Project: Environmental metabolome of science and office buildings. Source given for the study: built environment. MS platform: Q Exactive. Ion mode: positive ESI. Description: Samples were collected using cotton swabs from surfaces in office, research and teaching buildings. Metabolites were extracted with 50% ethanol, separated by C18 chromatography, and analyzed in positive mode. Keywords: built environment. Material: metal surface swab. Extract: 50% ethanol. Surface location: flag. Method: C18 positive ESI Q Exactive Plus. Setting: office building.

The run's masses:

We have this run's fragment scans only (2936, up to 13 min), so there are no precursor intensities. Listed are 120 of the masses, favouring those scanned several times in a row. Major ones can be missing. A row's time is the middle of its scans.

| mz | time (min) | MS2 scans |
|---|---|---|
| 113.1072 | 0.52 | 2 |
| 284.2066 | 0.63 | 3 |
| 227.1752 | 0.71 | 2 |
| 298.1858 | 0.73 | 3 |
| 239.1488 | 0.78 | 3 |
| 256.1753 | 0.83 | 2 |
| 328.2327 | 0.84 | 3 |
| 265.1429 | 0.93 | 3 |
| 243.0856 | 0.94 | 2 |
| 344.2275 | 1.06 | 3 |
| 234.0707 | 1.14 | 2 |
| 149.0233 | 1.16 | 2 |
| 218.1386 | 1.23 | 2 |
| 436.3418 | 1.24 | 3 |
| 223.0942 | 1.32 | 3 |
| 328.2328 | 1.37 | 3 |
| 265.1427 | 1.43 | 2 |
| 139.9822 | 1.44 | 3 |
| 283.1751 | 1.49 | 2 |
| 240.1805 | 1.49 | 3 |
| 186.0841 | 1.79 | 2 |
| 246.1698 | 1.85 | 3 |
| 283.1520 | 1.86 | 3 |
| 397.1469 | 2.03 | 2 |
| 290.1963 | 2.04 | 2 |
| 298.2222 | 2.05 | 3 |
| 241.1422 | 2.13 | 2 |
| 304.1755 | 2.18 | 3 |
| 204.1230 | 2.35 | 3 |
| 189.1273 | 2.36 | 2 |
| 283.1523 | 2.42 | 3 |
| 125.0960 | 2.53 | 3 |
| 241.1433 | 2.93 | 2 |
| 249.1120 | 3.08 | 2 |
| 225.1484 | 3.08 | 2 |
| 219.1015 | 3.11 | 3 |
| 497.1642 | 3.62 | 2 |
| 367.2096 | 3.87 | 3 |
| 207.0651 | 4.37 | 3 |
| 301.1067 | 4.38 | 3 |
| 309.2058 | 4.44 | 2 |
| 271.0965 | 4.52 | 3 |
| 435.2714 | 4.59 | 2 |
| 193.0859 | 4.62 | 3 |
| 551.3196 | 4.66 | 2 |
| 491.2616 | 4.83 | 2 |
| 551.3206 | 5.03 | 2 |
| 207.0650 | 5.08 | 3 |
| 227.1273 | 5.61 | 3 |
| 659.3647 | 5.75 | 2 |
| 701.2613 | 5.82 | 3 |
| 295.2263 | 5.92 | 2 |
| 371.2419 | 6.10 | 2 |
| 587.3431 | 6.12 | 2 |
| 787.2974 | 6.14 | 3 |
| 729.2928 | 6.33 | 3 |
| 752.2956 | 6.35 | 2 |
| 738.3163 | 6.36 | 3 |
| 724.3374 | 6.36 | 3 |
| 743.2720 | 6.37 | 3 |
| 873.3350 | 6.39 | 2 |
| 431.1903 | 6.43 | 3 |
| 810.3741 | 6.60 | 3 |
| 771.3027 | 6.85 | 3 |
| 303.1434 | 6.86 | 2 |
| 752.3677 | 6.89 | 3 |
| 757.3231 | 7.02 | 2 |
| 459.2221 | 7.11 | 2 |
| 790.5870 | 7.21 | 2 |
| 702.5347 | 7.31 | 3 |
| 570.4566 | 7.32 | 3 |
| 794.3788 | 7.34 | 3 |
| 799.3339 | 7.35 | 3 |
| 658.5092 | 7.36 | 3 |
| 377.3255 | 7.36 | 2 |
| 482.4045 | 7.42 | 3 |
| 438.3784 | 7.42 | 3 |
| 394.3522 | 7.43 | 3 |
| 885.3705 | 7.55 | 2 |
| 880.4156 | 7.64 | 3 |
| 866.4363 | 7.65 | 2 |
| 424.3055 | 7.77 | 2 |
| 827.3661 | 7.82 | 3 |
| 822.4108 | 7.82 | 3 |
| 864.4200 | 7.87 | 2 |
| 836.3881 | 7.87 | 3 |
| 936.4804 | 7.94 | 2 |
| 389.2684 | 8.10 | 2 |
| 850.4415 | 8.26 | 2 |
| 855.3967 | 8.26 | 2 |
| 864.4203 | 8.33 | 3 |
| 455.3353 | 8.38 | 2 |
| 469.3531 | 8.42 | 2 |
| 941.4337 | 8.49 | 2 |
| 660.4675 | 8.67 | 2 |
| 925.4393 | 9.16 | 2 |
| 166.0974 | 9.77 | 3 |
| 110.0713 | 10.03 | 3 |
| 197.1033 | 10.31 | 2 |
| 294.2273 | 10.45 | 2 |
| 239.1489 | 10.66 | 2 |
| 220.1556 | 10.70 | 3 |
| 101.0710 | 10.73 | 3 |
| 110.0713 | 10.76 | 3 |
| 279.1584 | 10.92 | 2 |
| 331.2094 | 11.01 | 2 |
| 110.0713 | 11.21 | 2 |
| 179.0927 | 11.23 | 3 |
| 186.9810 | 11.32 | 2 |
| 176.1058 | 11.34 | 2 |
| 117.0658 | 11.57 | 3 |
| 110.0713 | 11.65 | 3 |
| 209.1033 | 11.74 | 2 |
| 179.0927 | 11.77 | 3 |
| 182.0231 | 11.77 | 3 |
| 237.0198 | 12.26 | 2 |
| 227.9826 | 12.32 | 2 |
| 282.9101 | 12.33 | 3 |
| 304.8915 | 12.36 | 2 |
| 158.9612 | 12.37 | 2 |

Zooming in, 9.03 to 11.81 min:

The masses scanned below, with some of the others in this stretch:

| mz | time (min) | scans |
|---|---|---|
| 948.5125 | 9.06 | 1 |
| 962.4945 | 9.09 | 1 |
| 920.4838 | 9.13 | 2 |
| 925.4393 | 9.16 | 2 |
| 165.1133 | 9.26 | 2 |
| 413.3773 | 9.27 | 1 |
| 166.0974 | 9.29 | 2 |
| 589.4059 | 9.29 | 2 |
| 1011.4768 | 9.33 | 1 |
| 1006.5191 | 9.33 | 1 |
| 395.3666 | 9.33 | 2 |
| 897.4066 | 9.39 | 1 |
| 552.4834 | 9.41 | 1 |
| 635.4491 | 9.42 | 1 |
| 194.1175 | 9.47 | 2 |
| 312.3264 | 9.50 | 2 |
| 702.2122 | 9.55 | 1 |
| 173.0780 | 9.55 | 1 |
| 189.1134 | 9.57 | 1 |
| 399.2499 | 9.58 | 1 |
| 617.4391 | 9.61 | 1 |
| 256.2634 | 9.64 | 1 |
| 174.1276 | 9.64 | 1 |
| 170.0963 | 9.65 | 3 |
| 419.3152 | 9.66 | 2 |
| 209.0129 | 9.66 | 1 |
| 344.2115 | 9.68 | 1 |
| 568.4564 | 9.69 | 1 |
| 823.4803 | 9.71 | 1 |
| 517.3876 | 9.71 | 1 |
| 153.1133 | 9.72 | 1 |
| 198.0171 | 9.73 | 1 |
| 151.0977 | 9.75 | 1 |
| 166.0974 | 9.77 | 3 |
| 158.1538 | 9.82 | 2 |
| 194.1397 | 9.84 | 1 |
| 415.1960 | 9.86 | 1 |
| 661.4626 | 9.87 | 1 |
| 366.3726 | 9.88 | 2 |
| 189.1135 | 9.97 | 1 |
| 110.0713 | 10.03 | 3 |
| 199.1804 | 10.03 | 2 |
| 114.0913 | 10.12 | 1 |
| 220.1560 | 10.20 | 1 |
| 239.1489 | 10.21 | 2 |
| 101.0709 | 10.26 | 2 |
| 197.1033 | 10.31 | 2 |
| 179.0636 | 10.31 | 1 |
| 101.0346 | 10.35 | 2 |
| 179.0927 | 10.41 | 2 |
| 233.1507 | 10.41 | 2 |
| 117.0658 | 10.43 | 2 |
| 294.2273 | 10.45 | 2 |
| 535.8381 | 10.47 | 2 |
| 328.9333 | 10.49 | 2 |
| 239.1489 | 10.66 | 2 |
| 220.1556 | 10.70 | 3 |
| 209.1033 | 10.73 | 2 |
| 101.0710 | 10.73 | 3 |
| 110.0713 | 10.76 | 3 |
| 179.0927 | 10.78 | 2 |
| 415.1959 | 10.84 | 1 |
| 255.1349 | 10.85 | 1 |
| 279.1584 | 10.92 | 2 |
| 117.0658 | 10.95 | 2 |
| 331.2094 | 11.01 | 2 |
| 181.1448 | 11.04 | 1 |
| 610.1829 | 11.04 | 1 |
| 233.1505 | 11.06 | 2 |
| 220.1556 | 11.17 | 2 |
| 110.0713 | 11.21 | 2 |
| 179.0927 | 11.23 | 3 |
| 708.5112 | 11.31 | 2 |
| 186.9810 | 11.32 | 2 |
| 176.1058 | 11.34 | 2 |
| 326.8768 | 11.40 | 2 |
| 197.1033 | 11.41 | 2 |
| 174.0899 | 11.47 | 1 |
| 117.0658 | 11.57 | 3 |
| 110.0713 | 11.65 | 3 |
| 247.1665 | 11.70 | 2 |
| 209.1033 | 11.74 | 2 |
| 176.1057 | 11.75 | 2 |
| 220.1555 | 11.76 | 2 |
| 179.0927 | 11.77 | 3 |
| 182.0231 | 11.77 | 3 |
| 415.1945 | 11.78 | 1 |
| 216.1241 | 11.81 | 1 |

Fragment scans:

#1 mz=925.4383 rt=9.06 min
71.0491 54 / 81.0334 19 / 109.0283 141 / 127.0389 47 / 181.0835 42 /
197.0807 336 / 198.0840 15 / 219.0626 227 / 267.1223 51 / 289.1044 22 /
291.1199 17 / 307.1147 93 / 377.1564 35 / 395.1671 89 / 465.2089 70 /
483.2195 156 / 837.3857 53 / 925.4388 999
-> Ion C44H70NaO19+, likely [M+Na]+ of C44H70O19; structure open.
Candidates for C44H70O19 [M+Na]+, with the chance of each: CC(C)C(=O)OCC1OC(OC2(COC(=O)C(C)C)OC(COC(=O)C(C)C)C(OC(=O)C(C)C)C2OC(=O)C(C)C)C(OC(=O)C(C)C)C(OC(=O)C(C)C)C1OC(=O)C(C)C (24%); CCCC(=O)OCC1OC(OC2C(COC(=O)CCC)OC(COC(=O)CCC)(OC(=O)CCC)C2OC(=O)CCC)C(OC(=O)CCC)C(OC(=O)CCC)C1OC(=O)CCC (11%); CC(C)C(=O)OCC1OC(OC2C(COC(=O)C(C)C)OC(OC(=O)C(C)C)C(OC(=O)C(C)C)C2OC(=O)C(C)C)C(OC(=O)C(C)C)C(OC(=O)C(C)C)C1OC(=O)C(C)C (8%); CC(C)C(=O)OCC1OC(OC2OC(COC(=O)C(C)C)C(OC(=O)C(C)C)C(OC(=O)C(C)C)C2OC(=O)C(C)C)C(OC(=O)C(C)C)C(OC(=O)C(C)C)C1OC(=O)C(C)C (7%); CCCC(=O)OCC1OC(OC2(COC(=O)CCC)OC(COC(=O)CCC)C(OC(=O)CCC)C2OC(=O)CCC)C(OC(=O)CCC)C(OC(=O)CCC)C1OC(=O)CCC (7%); something else (43%)
Peak formulas, by exact mass: 71.0491 C4H7O+; 81.0334 C5H5O+; 109.0283 C6H5O2+; 127.0389 C6H7O3+; 181.0835 C8H14NaO3+; 197.0807 C10H13O4+; 219.0626 C10H12NaO4+; 267.1223 C14H19O5+; 289.1044 C14H18NaO5+; 291.1199 C14H20NaO5+; 307.1147 C14H20NaO6+; 377.1564 C18H26NaO7+; 395.1671 C18H28NaO8+; 465.2089 C22H34NaO9+; 483.2195 C22H36NaO10+; 837.3857 C40H62NaO17+ (loss of C4H8O2); 925.4388 precursor

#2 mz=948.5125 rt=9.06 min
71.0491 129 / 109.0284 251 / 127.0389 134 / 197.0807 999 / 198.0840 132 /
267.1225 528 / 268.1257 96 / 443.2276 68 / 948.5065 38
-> Fragments with one fitting formula: 127.0389 C6H7O3+, 109.0284 C6H5O2+, 71.0491 C4H7O+.

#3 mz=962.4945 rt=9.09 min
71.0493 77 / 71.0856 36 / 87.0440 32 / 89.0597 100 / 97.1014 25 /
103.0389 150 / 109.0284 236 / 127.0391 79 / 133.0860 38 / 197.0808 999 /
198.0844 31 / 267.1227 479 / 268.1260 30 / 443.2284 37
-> Best ion formula, uncertain: C46H76NO20+.
Peak formulas, by exact mass: 71.0493 C4H7O+; 89.0597 C4H9O2+; 103.0389 C4H7O3+; 109.0284 C6H5O2+; 127.0391 C6H7O3+; 197.0808 C10H13O4+; 267.1227 C14H19O5+

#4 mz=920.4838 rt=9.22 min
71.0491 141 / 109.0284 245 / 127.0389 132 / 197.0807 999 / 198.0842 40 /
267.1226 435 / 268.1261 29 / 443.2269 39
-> Comes out with scan 1, and the two masses fit one molecule, C44H70O19, as [M+Na]+ there and [M+NH4]+ here. So this ion is probably C44H74NO19+.
Candidates for C44H70O19 [M+NH4]+, with the chance of each: CC(C)C(=O)OCC1OC(OC2(COC(=O)C(C)C)OC(COC(=O)C(C)C)C(OC(=O)C(C)C)C2OC(=O)C(C)C)C(OC(=O)C(C)C)C(OC(=O)C(C)C)C1OC(=O)C(C)C (24%); CC(C)C(=O)OCC1OC(OC2OC(COC(=O)C(C)C)C(OC(=O)C(C)C)C(OC(=O)C(C)C)C2OC(=O)C(C)C)C(OC(=O)C(C)C)C(OC(=O)C(C)C)C1OC(=O)C(C)C (11%); CC(C)C(=O)OCC1OC(OC2C(COC(=O)C(C)C)OC(OC(=O)C(C)C)C(OC(=O)C(C)C)C2OC(=O)C(C)C)C(OC(=O)C(C)C)C(OC(=O)C(C)C)C1OC(=O)C(C)C (10%); CCCC(=O)OCC1OC(OC2C(COC(=O)CCC)OC(OC(=O)CCC)C(OC(=O)CCC)C2OC(=O)CCC)C(OC(=O)CCC)C(OC(=O)CCC)C1OC(=O)CCC (6%); CCCC(=O)OCC1OC(OC2(COC(=O)CCC)OC(COC(=O)CCC)C(OC(=O)CCC)C2OC(=O)CCC)C(OC(=O)CCC)C(OC(=O)CCC)C1OC(=O)CCC (6%); something else (43%)
Peak formulas, by exact mass: 71.0491 C4H7O+; 109.0284 C6H5O2+; 127.0389 C6H7O3+; 197.0807 C10H13O4+; 267.1226 C14H19O5+

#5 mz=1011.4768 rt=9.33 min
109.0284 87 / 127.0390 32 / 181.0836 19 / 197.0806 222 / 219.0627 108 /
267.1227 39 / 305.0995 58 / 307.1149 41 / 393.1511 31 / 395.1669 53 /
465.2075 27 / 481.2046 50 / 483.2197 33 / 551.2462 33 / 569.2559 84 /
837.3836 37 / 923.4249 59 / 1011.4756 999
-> Best ion formula, uncertain: C48H76NaO21+.
Peak formulas, by exact mass: 109.0284 C6H5O2+; 127.0390 C6H7O3+; 181.0836 C8H14NaO3+; 197.0806 C10H13O4+; 219.0627 C10H12NaO4+; 267.1227 C14H19O5+; 305.0995 C14H18NaO6+; 307.1149 C14H20NaO6+; 393.1511 C18H26NaO8+; 395.1669 C18H28NaO8+; 481.2046 C22H34NaO10+; 483.2197 C22H36NaO10+; 569.2559 C26H42NaO12+; 1011.4756 precursor

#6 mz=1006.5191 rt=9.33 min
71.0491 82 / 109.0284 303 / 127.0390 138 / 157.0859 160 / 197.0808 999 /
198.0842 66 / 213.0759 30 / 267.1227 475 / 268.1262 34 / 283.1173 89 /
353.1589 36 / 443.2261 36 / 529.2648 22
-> Best ion formula, uncertain: C48H80NO21+. Another ion of the same compound would help confirm this.
Peak formulas, by exact mass: 71.0491 C4H7O+; 109.0284 C6H5O2+; 127.0390 C6H7O3+; 157.0859 C8H13O3+; 197.0808 C10H13O4+; 267.1227 C14H19O5+; 283.1173 C14H19O6+

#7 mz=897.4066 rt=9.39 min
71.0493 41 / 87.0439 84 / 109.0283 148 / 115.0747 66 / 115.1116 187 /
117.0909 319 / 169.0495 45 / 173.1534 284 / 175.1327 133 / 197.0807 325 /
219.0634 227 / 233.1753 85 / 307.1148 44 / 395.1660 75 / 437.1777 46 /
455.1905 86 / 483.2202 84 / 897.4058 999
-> Fragments with one fitting formula: 173.1534 C10H21O2+, 169.0495 C8H9O4+, 117.0909 C6H13O2+, 115.1116 C7H15O+, 109.0283 C6H5O2+, 87.0439 C4H7O2+, 71.0493 C4H7O+.

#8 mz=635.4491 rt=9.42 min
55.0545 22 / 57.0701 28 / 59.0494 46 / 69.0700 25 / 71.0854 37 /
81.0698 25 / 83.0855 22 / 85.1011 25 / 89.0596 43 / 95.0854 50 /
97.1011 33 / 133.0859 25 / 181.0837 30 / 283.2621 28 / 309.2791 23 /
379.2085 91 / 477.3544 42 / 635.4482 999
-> Ion C35H64NaO8+, likely [M+Na]+ of C35H64O8; structure open.
Peak formulas, by exact mass: 55.0545 C4H7+; 57.0701 C4H9+; 59.0494 C3H7O+; 69.0700 C5H9+; 71.0854 C5H11+; 81.0698 C6H9+; 83.0855 C6H11+; 85.1011 C6H13+; 95.0854 C7H11+; 97.1011 C7H13+; 181.0837 C8H14NaO3+; 283.2621 C18H35O2+; 309.2791 C20H37O2+; 379.2085 C19H32NaO6+; 477.3544 C27H50NaO5+; 635.4482 precursor

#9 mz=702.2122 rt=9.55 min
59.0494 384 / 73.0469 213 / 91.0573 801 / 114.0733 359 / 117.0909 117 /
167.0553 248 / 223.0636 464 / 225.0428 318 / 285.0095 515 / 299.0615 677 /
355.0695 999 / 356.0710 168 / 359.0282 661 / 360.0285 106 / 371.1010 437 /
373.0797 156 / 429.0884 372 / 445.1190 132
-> Likely siloxane background ion.

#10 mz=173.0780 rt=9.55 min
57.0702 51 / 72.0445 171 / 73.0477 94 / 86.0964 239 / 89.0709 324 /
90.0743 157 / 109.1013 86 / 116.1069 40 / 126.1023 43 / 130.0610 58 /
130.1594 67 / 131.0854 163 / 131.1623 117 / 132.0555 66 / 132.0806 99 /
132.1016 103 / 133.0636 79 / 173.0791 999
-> Fragments with one fitting formula: 57.0702 C4H9+.

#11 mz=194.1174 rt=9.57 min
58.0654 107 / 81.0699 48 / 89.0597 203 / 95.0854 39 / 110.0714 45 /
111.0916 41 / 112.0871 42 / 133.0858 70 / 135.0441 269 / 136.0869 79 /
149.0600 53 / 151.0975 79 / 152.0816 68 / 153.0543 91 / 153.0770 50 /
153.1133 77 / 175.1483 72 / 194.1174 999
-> Ion C11H16NO2+, likely [M+H]+ of C11H15NO2; structure open.
Candidates for C11H15NO2 [M+H]+, with the chance of each: 1,3-Benzodioxolylbutanamine, CCC(N)Cc1ccc2c(c1)OCO2 (9%); CNC(C)Cc1cccc(C(=O)O)c1 (in silico) (4%); something else (87%)
Peak formulas, by exact mass: 58.0654 C3H8N+; 81.0699 C6H9+; 95.0854 C7H11+ (loss of C4H5NO2); 135.0441 C8H7O2+ (loss of C3H9N); 149.0600 C9H9O2+ (loss of C2H7N); 194.1174 precursor

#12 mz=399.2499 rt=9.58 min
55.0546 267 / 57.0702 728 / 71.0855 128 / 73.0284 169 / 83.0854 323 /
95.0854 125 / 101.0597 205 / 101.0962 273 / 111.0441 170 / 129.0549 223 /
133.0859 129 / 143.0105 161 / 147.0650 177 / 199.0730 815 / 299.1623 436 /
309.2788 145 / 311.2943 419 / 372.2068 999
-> Tri(butoxyethyl)phosphate, CCCCOCCOP(=O)(OCCOCCCC)OCCOCCCC; C18H39O7P, [M+H]+. No standard was run. Likely class: Organic phosphoric acids and derivatives.
Candidates for C18H39O7P [M+H]+, with the chance of each: Tri(butoxyethyl)phosphate, CCCCOCCOP(=O)(OCCOCCCC)OCCOCCCC (91%); something else (9%)
Peak formulas, by exact mass: 55.0546 C4H7+; 57.0702 C4H9+; 71.0855 C5H11+; 73.0284 C3H5O2+; 83.0854 C6H11+; 95.0854 C7H11+; 101.0597 C5H9O2+; 101.0962 C6H13O+; 111.0441 C6H7O2+; 129.0549 C6H9O3+; 133.0859 C6H13O3+; 143.0105 C2H8O5P+; 147.0650 C6H11O4+; 199.0730 C6H16O5P+; 299.1623 C12H28O6P+

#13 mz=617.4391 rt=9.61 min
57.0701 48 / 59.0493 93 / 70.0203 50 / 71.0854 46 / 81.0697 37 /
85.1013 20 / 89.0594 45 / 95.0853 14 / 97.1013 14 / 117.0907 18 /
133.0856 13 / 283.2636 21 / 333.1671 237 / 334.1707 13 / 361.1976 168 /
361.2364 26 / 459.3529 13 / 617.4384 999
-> Best ion formula, uncertain: C35H62NaO7+. Another ion of the same compound would help confirm this.
Peak formulas, by exact mass: 57.0701 C4H9+; 59.0493 C3H7O+; 71.0854 C5H11+; 81.0697 C6H9+; 85.1013 C6H13+; 95.0853 C7H11+; 97.1013 C7H13+; 117.0907 C6H13O2+; 283.2636 C18H35O2+; 333.1671 C17H26NaO5+; 361.1976 C19H30NaO5+; 361.2364 C22H33O4+; 617.4384 precursor

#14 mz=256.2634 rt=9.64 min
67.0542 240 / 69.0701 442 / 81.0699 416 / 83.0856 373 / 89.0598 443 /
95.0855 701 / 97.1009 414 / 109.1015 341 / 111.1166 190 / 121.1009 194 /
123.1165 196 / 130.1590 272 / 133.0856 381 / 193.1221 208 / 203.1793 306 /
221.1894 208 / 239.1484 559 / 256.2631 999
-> Best ion formula, uncertain: C16H34NO+.
Peak formulas, by exact mass: 67.0542 C5H7+; 69.0701 C5H9+; 81.0699 C6H9+; 83.0856 C6H11+; 95.0855 C7H11+; 97.1009 C7H13+; 109.1015 C8H13+; 111.1166 C8H15+; 121.1009 C9H13+; 123.1165 C9H15+; 130.1590 C8H20N+; 256.2631 precursor

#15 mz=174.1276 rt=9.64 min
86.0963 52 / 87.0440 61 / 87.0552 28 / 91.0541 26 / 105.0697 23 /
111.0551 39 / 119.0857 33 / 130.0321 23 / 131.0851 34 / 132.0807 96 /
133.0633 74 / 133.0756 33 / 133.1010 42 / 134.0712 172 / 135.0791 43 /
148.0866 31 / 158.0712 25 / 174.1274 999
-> Best ion formula, uncertain: C12H16N+.

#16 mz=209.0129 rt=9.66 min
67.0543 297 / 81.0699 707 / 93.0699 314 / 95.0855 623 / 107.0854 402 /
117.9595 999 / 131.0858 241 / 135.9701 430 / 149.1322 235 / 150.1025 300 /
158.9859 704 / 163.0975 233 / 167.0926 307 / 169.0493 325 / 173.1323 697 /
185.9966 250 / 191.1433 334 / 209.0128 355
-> Fragments with one fitting formula: 67.0543 C5H7+.

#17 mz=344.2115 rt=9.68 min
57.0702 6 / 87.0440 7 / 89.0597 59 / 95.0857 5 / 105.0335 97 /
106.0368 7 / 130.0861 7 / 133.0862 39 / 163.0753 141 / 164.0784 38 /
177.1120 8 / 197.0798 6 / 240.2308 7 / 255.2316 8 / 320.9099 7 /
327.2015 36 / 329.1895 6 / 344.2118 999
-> Fragments with one fitting formula: 133.0862 C6H13O3+, 130.0861 C6H12NO2+, 89.0597 C4H9O2+. Often a marker: 133.0862 (polyethylene glycol unit), 89.0597 (polyethylene glycol unit); isomers are possible.

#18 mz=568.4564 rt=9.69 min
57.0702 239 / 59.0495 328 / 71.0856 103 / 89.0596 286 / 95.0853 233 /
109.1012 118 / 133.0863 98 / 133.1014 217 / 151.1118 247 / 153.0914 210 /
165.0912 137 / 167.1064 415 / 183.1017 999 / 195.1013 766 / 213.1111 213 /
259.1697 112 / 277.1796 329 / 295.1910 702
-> Ion C33H62NO6+, likely [M+NH4]+ of C33H58O6; structure open.
Peak formulas, by exact mass: 57.0702 C4H9+; 59.0495 C3H7O+; 71.0856 C5H11+; 95.0853 C7H11+; 109.1012 C8H13+; 133.1014 C10H13+; 151.1118 C10H15O+; 153.0914 C9H13O2+; 165.0912 C10H13O2+; 167.1064 C10H15O2+; 183.1017 C10H15O3+; 195.1013 C11H15O3+; 213.1111 C11H17O4+; 259.1697 C17H23O2+; 277.1796 C17H25O3+; 295.1910 C17H27O4+

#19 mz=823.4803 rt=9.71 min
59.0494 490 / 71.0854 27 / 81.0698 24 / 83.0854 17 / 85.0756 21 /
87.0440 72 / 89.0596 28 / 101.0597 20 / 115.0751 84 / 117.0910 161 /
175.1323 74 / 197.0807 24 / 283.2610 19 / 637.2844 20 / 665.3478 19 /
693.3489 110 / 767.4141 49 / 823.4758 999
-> Fragments with one fitting formula: 117.0910 C6H13O2+, 115.0751 C6H11O2+, 89.0596 C4H9O2+, 87.0440 C4H7O2+, 71.0854 C5H11+, 59.0494 C3H7O+.

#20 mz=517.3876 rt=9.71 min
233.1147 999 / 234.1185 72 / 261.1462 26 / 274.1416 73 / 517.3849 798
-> Best ion formula, uncertain: C30H54NaO5+. Another ion of the same compound would help confirm this.
Peak formulas, by exact mass: 233.1147 C12H18NaO3+; 517.3849 precursor

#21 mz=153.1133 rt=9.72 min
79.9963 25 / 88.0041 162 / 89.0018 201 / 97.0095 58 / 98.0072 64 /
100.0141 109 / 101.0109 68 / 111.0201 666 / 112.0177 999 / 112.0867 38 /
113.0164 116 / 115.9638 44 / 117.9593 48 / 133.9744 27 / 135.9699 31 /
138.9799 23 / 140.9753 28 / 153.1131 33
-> Ion formula C7H13N4+; adduct and structure open. This scan alone may not settle the call. Much of the strong signal is not assigned to this ion.

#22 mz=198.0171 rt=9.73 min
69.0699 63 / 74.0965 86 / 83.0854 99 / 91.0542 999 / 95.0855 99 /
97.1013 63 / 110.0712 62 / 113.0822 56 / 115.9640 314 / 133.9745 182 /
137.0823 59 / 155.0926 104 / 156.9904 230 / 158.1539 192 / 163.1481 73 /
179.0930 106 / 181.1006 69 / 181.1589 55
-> No confident match or formula.

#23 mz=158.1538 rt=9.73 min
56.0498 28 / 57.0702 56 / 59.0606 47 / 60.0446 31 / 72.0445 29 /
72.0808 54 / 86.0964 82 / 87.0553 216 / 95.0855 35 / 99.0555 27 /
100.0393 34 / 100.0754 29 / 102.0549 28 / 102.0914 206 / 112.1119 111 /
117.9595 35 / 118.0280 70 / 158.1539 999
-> Ion C9H20NO+, likely [M+H]+ of C9H19NO; structure open.
Peak formulas, by exact mass: 56.0498 C3H6N+; 57.0702 C4H9+; 60.0446 C2H6NO+ (loss of C7H14); 72.0445 C3H6NO+ (loss of C6H14); 72.0808 C4H10N+ (loss of C5H10O); 86.0964 C5H12N+ (loss of C4H8O); 95.0855 C7H11+; 100.0754 C5H10NO+ (loss of C4H10); 102.0914 C5H12NO+ (loss of C4H8); 112.1119 C7H14N+ (loss of C2H6O); 158.1539 precursor

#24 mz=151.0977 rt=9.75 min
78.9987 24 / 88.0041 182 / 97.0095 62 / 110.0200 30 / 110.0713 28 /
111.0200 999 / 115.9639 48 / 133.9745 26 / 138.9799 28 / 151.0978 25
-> Ion formula C7H11N4+; adduct and structure open. This scan alone may not settle the call. Much of the strong signal is not assigned to this ion.

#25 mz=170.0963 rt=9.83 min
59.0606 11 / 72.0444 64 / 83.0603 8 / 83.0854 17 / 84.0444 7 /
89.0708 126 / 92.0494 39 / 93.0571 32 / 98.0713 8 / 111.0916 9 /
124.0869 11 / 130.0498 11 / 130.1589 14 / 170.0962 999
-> Best ion formula, uncertain: C12H12N+.

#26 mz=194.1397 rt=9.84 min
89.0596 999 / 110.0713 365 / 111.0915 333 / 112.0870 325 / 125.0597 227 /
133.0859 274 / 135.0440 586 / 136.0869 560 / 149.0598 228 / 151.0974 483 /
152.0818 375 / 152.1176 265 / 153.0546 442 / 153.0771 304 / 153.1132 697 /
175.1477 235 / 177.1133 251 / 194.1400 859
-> Best ion formula, uncertain: C9H16N5+.
Peak formulas, by exact mass: 110.0713 C5H8N3+ (loss of C4H8N2); 111.0915 C6H11N2+ (loss of C3H5N3); 112.0870 C5H10N3+ (loss of C4H6N2); 136.0869 C7H10N3+ (loss of C2H6N2); 151.0974 C7H11N4+ (loss of C2H5N); 152.1176 C8H14N3+ (loss of CH2N2); 153.1132 C7H13N4+ (loss of C2H3N); 194.1400 precursor

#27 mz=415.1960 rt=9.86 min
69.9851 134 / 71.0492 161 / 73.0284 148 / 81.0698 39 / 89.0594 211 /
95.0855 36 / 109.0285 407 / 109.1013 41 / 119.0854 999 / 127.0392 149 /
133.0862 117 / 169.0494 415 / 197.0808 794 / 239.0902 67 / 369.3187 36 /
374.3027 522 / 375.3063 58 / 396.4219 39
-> Best ion formula, uncertain: C20H31O9+.
Peak formulas, by exact mass: 71.0492 C4H7O+; 73.0284 C3H5O2+; 89.0594 C4H9O2+; 109.0285 C6H5O2+; 109.1013 C8H13+; 119.0854 C9H11+; 127.0392 C6H7O3+; 133.0862 C6H13O3+; 169.0494 C8H9O4+; 197.0808 C10H13O4+

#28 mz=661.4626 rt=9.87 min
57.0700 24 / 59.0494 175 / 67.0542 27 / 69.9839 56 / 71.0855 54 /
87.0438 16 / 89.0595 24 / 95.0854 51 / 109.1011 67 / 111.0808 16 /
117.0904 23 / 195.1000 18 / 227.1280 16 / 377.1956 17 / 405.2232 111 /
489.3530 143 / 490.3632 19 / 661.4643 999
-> Best ion formula, uncertain: C37H66NaO8+.
Peak formulas, by exact mass: 57.0700 C4H9+; 59.0494 C3H7O+; 67.0542 C5H7+; 71.0855 C5H11+; 87.0438 C4H7O2+; 95.0854 C7H11+; 109.1011 C8H13+; 111.0808 C7H11O+; 117.0904 C6H13O2+; 195.1000 C9H16NaO3+; 227.1280 C12H19O4+; 405.2232 C21H34NaO6+; 489.3530 C28H50NaO5+; 661.4643 precursor

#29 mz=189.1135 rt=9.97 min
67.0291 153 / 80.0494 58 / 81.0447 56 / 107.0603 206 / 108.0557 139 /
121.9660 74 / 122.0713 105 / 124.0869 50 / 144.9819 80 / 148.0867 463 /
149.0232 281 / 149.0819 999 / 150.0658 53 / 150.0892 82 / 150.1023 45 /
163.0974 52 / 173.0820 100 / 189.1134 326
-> Best ion formula, uncertain: C10H13N4+.
Peak formulas, by exact mass: 67.0291 C3H3N2+; 80.0494 C5H6N+; 81.0447 C4H5N2+; 107.0603 C6H7N2+ (loss of C4H6N2); 108.0557 C5H6N3+ (loss of C5H7N); 122.0713 C6H8N3+ (loss of C4H5N); 124.0869 C6H10N3+ (loss of C4H3N); 148.0867 C8H10N3+ (loss of C2H3N); 149.0819 C7H9N4+ (loss of C3H4); 150.1023 C8H12N3+ (loss of C2HN); 163.0974 C8H11N4+ (loss of C2H2); 173.0820 C9H9N4+ (loss of CH4); 189.1134 precursor

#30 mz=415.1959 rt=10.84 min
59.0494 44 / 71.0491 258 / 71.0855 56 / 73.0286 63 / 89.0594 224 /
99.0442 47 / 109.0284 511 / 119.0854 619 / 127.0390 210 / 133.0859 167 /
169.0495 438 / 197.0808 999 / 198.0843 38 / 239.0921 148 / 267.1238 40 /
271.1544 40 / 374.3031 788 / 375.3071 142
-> Best ion formula, uncertain: C20H31O9+.
Peak formulas, by exact mass: 59.0494 C3H7O+; 71.0491 C4H7O+; 71.0855 C5H11+; 73.0286 C3H5O2+; 89.0594 C4H9O2+; 99.0442 C5H7O2+; 109.0284 C6H5O2+; 119.0854 C9H11+; 127.0390 C6H7O3+; 133.0859 C6H13O3+; 169.0495 C8H9O4+; 197.0808 C10H13O4+; 239.0921 C12H15O5+; 271.1544 C14H23O5+

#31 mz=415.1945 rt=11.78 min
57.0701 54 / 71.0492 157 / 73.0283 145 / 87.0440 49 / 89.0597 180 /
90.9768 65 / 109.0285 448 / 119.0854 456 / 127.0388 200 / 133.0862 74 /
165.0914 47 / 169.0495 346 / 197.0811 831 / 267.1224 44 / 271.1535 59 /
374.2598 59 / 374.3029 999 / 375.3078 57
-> Best ion formula, uncertain: C20H31O9+.
Peak formulas, by exact mass: 57.0701 C4H9+; 71.0492 C4H7O+; 73.0283 C3H5O2+; 87.0440 C4H7O2+; 89.0597 C4H9O2+; 109.0285 C6H5O2+; 119.0854 C9H11+; 127.0388 C6H7O3+; 133.0862 C6H13O3+; 165.0914 C10H13O2+; 169.0495 C8H9O4+; 197.0811 C10H13O4+; 267.1224 C14H19O5+; 271.1535 C14H23O5+

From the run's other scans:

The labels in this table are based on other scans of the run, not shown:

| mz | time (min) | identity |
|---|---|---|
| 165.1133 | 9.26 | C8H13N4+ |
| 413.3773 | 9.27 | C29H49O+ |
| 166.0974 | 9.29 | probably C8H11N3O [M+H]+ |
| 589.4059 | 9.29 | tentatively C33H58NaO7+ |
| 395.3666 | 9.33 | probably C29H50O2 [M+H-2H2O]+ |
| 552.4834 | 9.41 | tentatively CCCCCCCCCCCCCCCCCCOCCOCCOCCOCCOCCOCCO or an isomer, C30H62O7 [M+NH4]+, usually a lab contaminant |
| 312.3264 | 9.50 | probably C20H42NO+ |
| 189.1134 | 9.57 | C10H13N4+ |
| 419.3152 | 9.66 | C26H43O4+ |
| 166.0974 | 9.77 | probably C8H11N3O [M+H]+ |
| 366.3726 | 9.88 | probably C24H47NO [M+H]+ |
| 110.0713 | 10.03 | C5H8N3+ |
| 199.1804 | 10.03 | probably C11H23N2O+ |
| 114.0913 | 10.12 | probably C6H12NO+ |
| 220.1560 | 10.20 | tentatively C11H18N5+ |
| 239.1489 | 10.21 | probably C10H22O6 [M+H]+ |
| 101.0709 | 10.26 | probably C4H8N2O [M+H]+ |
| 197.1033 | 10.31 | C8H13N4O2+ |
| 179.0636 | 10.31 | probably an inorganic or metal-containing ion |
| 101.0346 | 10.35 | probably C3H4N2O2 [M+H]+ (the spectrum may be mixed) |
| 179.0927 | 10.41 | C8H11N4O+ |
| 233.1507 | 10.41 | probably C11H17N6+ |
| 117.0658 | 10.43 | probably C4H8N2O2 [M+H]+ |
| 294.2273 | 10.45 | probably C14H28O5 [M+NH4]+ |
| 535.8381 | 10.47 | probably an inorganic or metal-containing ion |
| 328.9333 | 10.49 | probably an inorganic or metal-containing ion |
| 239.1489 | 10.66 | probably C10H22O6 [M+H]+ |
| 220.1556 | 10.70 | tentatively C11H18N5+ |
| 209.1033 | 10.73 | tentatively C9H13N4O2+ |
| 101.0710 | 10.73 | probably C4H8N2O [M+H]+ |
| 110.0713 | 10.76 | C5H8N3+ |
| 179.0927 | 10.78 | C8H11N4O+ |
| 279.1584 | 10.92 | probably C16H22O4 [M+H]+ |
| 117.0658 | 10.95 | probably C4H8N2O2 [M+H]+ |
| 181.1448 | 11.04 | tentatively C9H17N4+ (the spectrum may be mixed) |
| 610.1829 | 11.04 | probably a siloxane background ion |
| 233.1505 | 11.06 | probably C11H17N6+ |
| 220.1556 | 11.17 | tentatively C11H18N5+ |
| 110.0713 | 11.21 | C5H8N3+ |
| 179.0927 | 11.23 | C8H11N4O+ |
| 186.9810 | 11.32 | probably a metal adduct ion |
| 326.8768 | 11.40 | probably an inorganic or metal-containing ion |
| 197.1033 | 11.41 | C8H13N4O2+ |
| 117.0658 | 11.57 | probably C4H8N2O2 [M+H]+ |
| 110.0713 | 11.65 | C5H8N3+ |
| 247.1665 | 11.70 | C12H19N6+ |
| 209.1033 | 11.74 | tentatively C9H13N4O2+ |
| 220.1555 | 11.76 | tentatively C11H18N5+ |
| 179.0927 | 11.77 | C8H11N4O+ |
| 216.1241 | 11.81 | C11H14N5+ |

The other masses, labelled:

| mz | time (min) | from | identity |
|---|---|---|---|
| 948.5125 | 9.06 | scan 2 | unlabelled |
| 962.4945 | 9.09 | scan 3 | tentatively C46H76NO20+ |
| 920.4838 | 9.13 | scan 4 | probably C44H70O19 [M+NH4]+ |
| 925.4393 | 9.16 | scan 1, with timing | probably [M+Na]+ of the molecule that gives 920.4838 (C44H70O19) |
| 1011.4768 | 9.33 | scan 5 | tentatively C48H76NaO21+ |
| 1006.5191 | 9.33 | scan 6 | tentatively C48H80NO21+ |
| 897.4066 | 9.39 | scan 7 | unlabelled |
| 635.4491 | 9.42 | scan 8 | probably C35H64O8 [M+Na]+ |
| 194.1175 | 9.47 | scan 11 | probably C11H15NO2 [M+H]+ |
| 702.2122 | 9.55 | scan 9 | probably a siloxane background ion |
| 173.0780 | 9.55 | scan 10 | unlabelled |
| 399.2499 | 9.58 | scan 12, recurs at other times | Tri(butoxyethyl)phosphate, C18H39O7P [M+H]+, usually a lab contaminant (perhaps background, or a peak's tail) |
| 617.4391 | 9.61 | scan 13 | tentatively C35H62NaO7+ |
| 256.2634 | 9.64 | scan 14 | tentatively C16H34NO+ |
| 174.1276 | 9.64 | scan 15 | tentatively C12H16N+ |
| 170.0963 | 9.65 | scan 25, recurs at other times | tentatively C12H12N+ (perhaps background, or a peak's tail) |
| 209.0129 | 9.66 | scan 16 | unlabelled |
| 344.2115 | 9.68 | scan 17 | unlabelled |
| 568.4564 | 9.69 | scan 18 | probably C33H58O6 [M+NH4]+ |
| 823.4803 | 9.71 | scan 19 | unlabelled |
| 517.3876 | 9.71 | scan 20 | tentatively C30H54NaO5+ |
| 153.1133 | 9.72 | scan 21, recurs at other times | probably C7H13N4+ (the spectrum may be mixed) (perhaps background, or a peak's tail) |
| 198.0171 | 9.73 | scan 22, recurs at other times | unlabelled (perhaps background, or a peak's tail) |
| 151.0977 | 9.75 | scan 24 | probably C7H11N4+ (the spectrum may be mixed) |
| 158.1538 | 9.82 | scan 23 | probably C9H19NO [M+H]+ |
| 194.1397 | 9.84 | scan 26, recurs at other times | tentatively C9H16N5+ (perhaps background, or a peak's tail) |
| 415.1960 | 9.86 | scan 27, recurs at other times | tentatively C20H31O9+ (perhaps background, or a peak's tail) |
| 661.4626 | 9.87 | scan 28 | tentatively C37H66NaO8+ |
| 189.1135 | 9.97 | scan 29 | tentatively C10H13N4+ |
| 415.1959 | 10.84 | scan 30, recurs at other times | tentatively C20H31O9+ (perhaps background, or a peak's tail) |
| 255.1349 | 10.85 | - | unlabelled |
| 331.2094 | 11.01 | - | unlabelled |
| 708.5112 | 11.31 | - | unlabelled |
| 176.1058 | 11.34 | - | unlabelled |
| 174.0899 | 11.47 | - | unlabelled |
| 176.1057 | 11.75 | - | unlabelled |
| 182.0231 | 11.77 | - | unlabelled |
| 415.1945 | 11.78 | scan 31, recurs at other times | tentatively C20H31O9+ (perhaps background, or a peak's tail) |

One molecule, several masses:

- At 9.13 min, 2 masses probably come from one molecule, C44H70O19: 920.4838 [M+NH4]+ and 925.4393 [M+Na]+.